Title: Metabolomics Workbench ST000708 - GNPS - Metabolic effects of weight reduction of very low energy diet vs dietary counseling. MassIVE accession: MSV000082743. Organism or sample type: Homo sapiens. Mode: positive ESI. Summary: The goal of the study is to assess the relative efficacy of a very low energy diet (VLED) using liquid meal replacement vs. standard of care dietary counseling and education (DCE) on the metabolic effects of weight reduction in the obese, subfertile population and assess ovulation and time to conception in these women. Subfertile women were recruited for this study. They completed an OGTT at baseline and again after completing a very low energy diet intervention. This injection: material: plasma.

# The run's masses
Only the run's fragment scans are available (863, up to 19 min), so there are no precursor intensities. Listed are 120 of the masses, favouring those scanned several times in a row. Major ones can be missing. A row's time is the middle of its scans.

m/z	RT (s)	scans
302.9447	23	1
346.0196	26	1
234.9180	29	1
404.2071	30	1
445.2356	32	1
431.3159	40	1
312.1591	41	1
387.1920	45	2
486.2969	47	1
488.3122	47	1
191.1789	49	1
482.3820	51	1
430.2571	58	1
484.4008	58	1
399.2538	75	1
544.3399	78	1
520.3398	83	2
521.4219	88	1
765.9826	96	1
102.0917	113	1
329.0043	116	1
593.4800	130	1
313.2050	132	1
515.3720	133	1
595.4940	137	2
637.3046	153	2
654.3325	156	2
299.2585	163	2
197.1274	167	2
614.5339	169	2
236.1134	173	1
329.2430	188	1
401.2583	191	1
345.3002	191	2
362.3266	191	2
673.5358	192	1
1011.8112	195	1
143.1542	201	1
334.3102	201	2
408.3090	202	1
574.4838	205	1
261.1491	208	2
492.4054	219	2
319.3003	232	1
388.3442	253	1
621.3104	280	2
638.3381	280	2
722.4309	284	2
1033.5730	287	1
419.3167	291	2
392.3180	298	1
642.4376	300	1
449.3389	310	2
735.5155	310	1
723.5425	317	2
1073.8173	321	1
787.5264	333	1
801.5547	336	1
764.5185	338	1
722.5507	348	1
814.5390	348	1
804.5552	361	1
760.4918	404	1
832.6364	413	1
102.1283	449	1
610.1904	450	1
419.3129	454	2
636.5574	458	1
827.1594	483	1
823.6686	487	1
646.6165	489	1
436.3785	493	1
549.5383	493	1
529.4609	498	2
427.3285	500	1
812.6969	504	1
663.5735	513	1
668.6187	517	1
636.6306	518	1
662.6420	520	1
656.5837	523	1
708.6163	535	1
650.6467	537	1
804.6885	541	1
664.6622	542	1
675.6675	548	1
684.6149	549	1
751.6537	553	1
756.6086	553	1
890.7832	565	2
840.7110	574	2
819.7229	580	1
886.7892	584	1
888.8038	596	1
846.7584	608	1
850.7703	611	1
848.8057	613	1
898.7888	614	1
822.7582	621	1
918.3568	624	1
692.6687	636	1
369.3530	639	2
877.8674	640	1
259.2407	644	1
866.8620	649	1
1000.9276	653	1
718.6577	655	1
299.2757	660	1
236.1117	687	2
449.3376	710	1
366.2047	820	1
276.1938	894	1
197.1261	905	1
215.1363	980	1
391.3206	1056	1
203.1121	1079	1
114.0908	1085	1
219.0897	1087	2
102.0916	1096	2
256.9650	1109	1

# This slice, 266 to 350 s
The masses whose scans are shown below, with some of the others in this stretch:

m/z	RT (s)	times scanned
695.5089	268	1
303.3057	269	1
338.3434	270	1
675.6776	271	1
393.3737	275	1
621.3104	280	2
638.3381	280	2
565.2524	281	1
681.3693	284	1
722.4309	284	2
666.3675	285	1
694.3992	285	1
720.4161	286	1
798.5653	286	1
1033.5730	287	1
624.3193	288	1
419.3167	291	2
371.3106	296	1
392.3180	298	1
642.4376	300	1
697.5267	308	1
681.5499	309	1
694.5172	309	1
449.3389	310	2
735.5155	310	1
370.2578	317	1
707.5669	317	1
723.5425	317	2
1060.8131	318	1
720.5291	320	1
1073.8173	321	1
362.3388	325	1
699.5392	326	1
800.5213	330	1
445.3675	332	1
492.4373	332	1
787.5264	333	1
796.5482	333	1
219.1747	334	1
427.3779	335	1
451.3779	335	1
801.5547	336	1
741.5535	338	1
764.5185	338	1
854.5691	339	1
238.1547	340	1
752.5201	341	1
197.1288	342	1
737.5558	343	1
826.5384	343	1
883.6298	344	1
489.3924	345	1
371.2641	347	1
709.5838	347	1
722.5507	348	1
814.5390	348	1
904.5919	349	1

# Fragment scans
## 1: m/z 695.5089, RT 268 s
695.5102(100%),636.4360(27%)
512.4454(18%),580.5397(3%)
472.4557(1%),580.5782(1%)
C37H73N2NaO6P+; most likely C37H73N2O6P as [M+Na]+. No structure assigned. Likely class: Sphingolipids.
Annotated peaks: 636.4360 = C34H64NNaO6P+; 695.5102 = C37H73N2NaO6P+ (precursor)

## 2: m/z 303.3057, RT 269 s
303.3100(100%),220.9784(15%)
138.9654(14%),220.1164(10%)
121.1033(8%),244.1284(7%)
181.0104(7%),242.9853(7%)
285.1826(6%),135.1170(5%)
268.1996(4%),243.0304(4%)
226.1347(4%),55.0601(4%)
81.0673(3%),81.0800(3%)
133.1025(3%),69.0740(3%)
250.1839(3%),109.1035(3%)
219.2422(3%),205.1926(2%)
By mass alone: 135.1170 C10H15+, 133.1025 C10H13+.

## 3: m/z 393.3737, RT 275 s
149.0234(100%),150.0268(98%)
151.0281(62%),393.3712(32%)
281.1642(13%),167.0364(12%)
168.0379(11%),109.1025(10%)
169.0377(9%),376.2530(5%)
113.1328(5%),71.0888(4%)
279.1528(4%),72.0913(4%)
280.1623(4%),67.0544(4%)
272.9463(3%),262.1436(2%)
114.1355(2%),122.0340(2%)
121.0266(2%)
Tentative composition C26H49O2+. This ion alone may not settle the call. Much of the strong signal is not assigned to this ion.

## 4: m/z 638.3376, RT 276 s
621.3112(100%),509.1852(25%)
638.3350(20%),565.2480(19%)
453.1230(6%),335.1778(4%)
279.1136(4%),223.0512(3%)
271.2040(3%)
Tentative composition C33H54NO7P2+.
Annotated peaks: 335.1778 = C19H28O3P+; 453.1230 = C21H27O7P2+; 509.1852 = C25H35O7P2+; 565.2480 = C29H43O7P2+; 621.3112 = C33H51O7P2+; 638.3350 = C33H54NO7P2+ (precursor)
Chance of each structure for C33H50O7P2 [M+NH4]+: CC(C)(C)c1ccc(OP2OCC3(CO2)COP(=O)(Oc2ccc(C(C)(C)C)cc2C(C)(C)C)OC3)c(C(C)(C)C)c1, p=0.39; something else, p=0.61

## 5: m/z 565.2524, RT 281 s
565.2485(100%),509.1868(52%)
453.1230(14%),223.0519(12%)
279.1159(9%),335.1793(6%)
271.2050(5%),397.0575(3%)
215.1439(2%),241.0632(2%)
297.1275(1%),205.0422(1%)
Tentative composition C29H43O7P2+.
Annotated peaks: 223.0519 = C11H12O3P+; 271.2050 = C19H27O+; 279.1159 = C15H20O3P+; 453.1230 = C21H27O7P2+; 509.1868 = C25H35O7P2+; 565.2485 = C29H43O7P2+ (precursor)

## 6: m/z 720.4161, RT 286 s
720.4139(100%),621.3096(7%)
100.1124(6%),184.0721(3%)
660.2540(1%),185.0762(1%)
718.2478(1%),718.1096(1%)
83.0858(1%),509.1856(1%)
By mass alone: 100.1124 C6H14N+, 83.0858 C6H11+.

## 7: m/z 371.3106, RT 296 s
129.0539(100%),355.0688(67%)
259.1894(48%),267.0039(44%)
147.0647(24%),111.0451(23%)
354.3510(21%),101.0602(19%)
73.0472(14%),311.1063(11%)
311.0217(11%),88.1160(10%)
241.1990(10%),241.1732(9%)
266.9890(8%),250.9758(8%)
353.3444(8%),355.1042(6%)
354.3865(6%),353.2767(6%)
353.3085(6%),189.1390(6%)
By mass alone: 111.0451 C6H7O2+, 101.0602 C5H9O2+.

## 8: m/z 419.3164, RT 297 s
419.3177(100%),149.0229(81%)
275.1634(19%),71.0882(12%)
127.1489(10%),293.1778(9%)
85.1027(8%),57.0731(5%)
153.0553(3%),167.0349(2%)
Composition C26H43O4+; not identified further. This ion alone may not settle the call.
Annotated peaks: 127.1489 = C9H19+; 149.0229 = C8H5O3+; 419.3177 = C26H43O4+ (precursor)

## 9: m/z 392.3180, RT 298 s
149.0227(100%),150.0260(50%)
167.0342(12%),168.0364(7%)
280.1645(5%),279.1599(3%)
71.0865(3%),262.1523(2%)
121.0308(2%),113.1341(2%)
Tentative composition C24H42NO3+. This spectrum alone may not be enough to confirm it.

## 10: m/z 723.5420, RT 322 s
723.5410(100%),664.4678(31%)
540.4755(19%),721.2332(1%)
A weak lead: SM 34:2;O2, C39H77N2O6P, [M+Na]+.
Annotated peaks: 540.4755 = C34H63NNaO2+; 664.4678 = C36H68NNaO6P+; 723.5410 = C39H77N2NaO6P+ (precursor)

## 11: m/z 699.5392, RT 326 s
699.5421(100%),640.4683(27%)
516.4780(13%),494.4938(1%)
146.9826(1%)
C37H77N2NaO6P+; most likely C37H77N2O6P as [M+Na]+. No structure assigned.
Annotated peaks: 640.4683 = C34H68NNaO6P+; 699.5421 = C37H77N2NaO6P+ (precursor)

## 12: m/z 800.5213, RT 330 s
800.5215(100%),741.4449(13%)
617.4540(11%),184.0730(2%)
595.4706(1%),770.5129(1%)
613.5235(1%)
A weak lead: PC 36:6, C44H76NO8P, [M+Na]+.
Annotated peaks: 741.4449 = C41H67NaO8P+; 770.5129 = C43H74NNaO7P+; 800.5215 = C44H76NNaO8P+ (precursor)

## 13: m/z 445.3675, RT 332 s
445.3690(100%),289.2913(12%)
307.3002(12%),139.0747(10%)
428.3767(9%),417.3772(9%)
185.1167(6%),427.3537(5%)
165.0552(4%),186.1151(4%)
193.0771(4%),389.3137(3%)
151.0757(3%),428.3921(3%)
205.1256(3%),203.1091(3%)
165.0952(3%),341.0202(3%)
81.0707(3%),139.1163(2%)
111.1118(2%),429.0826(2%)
Tentative composition C29H49O3+. This scan alone may not settle the call.

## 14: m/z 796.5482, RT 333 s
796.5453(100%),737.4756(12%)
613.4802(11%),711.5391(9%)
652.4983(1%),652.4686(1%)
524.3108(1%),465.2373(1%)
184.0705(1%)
[M+Na]+ of PC 34:2;O, C42H80NO9P.
Annotated peaks: 465.2373 = C23H39NaO6P+; 524.3108 = C26H48NNaO6P+; 737.4756 = C39H71NaO9P+; 796.5453 = C42H80NNaO9P+ (precursor)

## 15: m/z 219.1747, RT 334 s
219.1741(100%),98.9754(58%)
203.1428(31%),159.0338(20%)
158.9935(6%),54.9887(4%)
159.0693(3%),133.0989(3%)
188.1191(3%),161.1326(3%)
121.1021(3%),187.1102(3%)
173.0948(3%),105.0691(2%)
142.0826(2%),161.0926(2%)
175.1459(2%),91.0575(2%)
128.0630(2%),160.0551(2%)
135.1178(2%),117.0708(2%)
Composition C15H23O+; not identified further. This scan alone may not settle the call.

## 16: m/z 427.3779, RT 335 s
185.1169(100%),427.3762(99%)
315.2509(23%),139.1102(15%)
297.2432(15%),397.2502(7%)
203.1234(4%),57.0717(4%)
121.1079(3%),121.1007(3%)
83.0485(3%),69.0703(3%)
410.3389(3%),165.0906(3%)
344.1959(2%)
Ranked ion formulas (unconfirmed): C26H51O4+ 0.43.

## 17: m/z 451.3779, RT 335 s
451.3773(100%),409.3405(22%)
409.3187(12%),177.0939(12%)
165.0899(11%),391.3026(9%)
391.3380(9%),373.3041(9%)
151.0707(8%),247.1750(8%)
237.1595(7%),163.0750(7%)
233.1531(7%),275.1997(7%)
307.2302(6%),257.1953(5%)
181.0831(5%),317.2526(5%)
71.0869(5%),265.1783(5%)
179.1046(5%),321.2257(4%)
Tentative composition C28H51O4+. This scan alone may not settle the call.

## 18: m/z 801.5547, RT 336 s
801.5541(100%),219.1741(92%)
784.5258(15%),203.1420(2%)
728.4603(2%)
[M+NH4]+ of C48H69N3O6; best candidate, uncertain: Irganox 3114, CC(C)(C)c1cc(Cn2c(=O)n(Cc3cc(C(C)(C)C)c(O)c(C(C)(C)C)c3)c(=O)n(Cc3cc(C(C)(C)C)c(O)c(C(C)(C)C)c3)c2=O)cc(C(C)(C)C)c1O.
Annotated peaks: 219.1741 = C15H23O+; 784.5258 = C48H70N3O6+; 801.5541 = C48H73N4O6+ (precursor)
Chance of each structure for C48H69N3O6 [M+NH4]+: Irganox 3114, CC(C)(C)c1cc(Cn2c(=O)n(Cc3cc(C(C)(C)C)c(O)c(C(C)(C)C)c3)c(=O)n(Cc3cc(C(C)(C)C)c(O)c(C(C)(C)C)c3)c2=O)cc(C(C)(C)C)c1O, p=0.65; something else, p=0.35

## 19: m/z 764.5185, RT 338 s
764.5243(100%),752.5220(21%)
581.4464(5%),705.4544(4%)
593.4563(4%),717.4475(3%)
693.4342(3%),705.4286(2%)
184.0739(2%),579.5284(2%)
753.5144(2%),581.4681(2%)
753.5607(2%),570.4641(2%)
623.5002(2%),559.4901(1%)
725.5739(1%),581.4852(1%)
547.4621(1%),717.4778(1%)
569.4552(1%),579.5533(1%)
Composition C41H76NNaO8P+; not identified further. Likely class: Glycerophospholipids.
Annotated peaks: 559.4901 = C40H63O+; 623.5002 = C39H68NaO4+; 693.4342 = C36H65NNaO8P+•; 764.5243 = C41H76NNaO8P+ (precursor)

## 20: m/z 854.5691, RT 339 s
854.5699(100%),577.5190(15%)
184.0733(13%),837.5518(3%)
Tentative composition C48H82NNaO8P+. This ion alone may not settle the call.

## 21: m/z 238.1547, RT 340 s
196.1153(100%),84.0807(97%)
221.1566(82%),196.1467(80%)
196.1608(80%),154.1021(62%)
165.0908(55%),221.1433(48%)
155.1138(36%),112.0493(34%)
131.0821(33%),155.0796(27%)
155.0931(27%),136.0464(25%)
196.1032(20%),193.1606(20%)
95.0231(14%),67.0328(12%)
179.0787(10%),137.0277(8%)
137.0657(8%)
By mass alone: 131.0821 C5H11N2O2+, 84.0807 C5H10N+. Possible markers: 84.0807 (lysine or pipecolate immonium).

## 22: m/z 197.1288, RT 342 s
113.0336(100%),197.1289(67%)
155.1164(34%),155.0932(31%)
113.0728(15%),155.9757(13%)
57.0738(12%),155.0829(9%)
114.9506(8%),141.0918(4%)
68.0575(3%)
C10H17N2O2+; most likely C10H16N2O2 as [M+H]+. No structure assigned.

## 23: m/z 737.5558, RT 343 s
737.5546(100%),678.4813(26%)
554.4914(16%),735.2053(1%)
Composition C40H79N2NaO6P+; not identified further. This scan alone may not settle the call.

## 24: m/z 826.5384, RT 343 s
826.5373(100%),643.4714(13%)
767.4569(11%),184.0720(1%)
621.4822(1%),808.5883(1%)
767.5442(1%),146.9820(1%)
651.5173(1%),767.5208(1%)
C46H78NNaO8P+; most likely C46H78NO8P as [M+Na]+. No structure assigned.
Annotated peaks: 146.9820 = C2H5NaO4P+; 826.5373 = C46H78NNaO8P+ (precursor)

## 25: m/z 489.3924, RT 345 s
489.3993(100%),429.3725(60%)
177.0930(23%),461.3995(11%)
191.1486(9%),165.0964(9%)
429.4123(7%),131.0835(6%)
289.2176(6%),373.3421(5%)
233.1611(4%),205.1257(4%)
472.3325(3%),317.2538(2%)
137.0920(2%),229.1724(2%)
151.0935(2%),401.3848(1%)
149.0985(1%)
Mass differences fit CO to 461.3995, C2H4O2 to 429.3725.

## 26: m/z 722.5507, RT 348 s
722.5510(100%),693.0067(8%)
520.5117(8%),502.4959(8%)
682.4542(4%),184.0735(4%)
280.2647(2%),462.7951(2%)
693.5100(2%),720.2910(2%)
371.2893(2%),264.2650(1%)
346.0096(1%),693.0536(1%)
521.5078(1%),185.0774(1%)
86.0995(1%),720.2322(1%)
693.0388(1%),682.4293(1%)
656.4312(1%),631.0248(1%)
Tentative composition C40H78NNaO6P+. This ion alone may not settle the call.
Annotated peaks: 280.2647 = C18H34NO+; 502.4959 = C32H65NNaO+; 520.5117 = C34H66NO2+; 722.5510 = C40H78NNaO6P+ (precursor)

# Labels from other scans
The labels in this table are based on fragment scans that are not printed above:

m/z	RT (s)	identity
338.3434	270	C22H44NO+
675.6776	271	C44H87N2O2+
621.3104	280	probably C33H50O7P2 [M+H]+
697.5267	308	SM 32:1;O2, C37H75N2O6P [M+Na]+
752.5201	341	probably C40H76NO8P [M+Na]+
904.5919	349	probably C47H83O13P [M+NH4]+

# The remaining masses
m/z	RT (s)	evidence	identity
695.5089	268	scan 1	probably C37H73N2O6P [M+Na]+
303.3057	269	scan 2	unlabelled
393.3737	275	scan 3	tentatively C26H49O2+ (the spectrum may be mixed)
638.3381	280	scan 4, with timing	probably [M+NH4]+ of the molecule that gives 621.3104 (C33H50O7P2)
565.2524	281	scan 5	tentatively C29H43O7P2+
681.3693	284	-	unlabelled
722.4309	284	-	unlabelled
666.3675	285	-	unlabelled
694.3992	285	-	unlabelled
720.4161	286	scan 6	unlabelled
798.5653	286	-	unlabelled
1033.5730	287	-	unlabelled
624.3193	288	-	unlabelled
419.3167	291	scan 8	probably C26H43O4+
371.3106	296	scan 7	unlabelled
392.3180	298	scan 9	tentatively C24H42NO3+
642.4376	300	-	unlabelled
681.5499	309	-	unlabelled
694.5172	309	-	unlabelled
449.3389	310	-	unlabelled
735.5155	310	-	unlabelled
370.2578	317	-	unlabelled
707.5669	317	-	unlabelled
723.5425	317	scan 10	tentatively SM 34:2;O2, C39H77N2O6P [M+Na]+
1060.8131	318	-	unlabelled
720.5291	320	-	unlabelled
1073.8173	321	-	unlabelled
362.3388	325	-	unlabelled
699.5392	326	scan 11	probably C37H77N2O6P [M+Na]+
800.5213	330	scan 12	tentatively PC 36:6, C44H76NO8P [M+Na]+
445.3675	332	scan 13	tentatively C29H49O3+
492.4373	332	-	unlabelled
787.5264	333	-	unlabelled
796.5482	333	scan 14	PC 34:2;O, C42H80NO9P [M+Na]+
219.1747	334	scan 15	probably C15H23O+
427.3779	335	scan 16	unlabelled
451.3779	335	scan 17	tentatively C28H51O4+
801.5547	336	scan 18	tentatively Irganox 3114, C48H69N3O6 [M+NH4]+, usually a lab contaminant
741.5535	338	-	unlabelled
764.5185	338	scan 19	C41H76NNaO8P+
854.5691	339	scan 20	tentatively C48H82NNaO8P+
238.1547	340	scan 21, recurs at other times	unlabelled (perhaps background, or a peak's tail)
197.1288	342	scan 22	probably C10H16N2O2 [M+H]+
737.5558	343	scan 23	probably C40H79N2NaO6P+
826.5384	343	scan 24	probably C46H78NO8P [M+Na]+
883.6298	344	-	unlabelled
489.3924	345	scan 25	unlabelled
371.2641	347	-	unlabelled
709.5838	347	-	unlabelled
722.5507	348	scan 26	tentatively C40H78NNaO6P+
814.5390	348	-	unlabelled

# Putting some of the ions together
- At 280 s, 2 masses probably come from one molecule, C33H50O7P2: 621.3104 [M+H]+ and 638.3381 [M+NH4]+.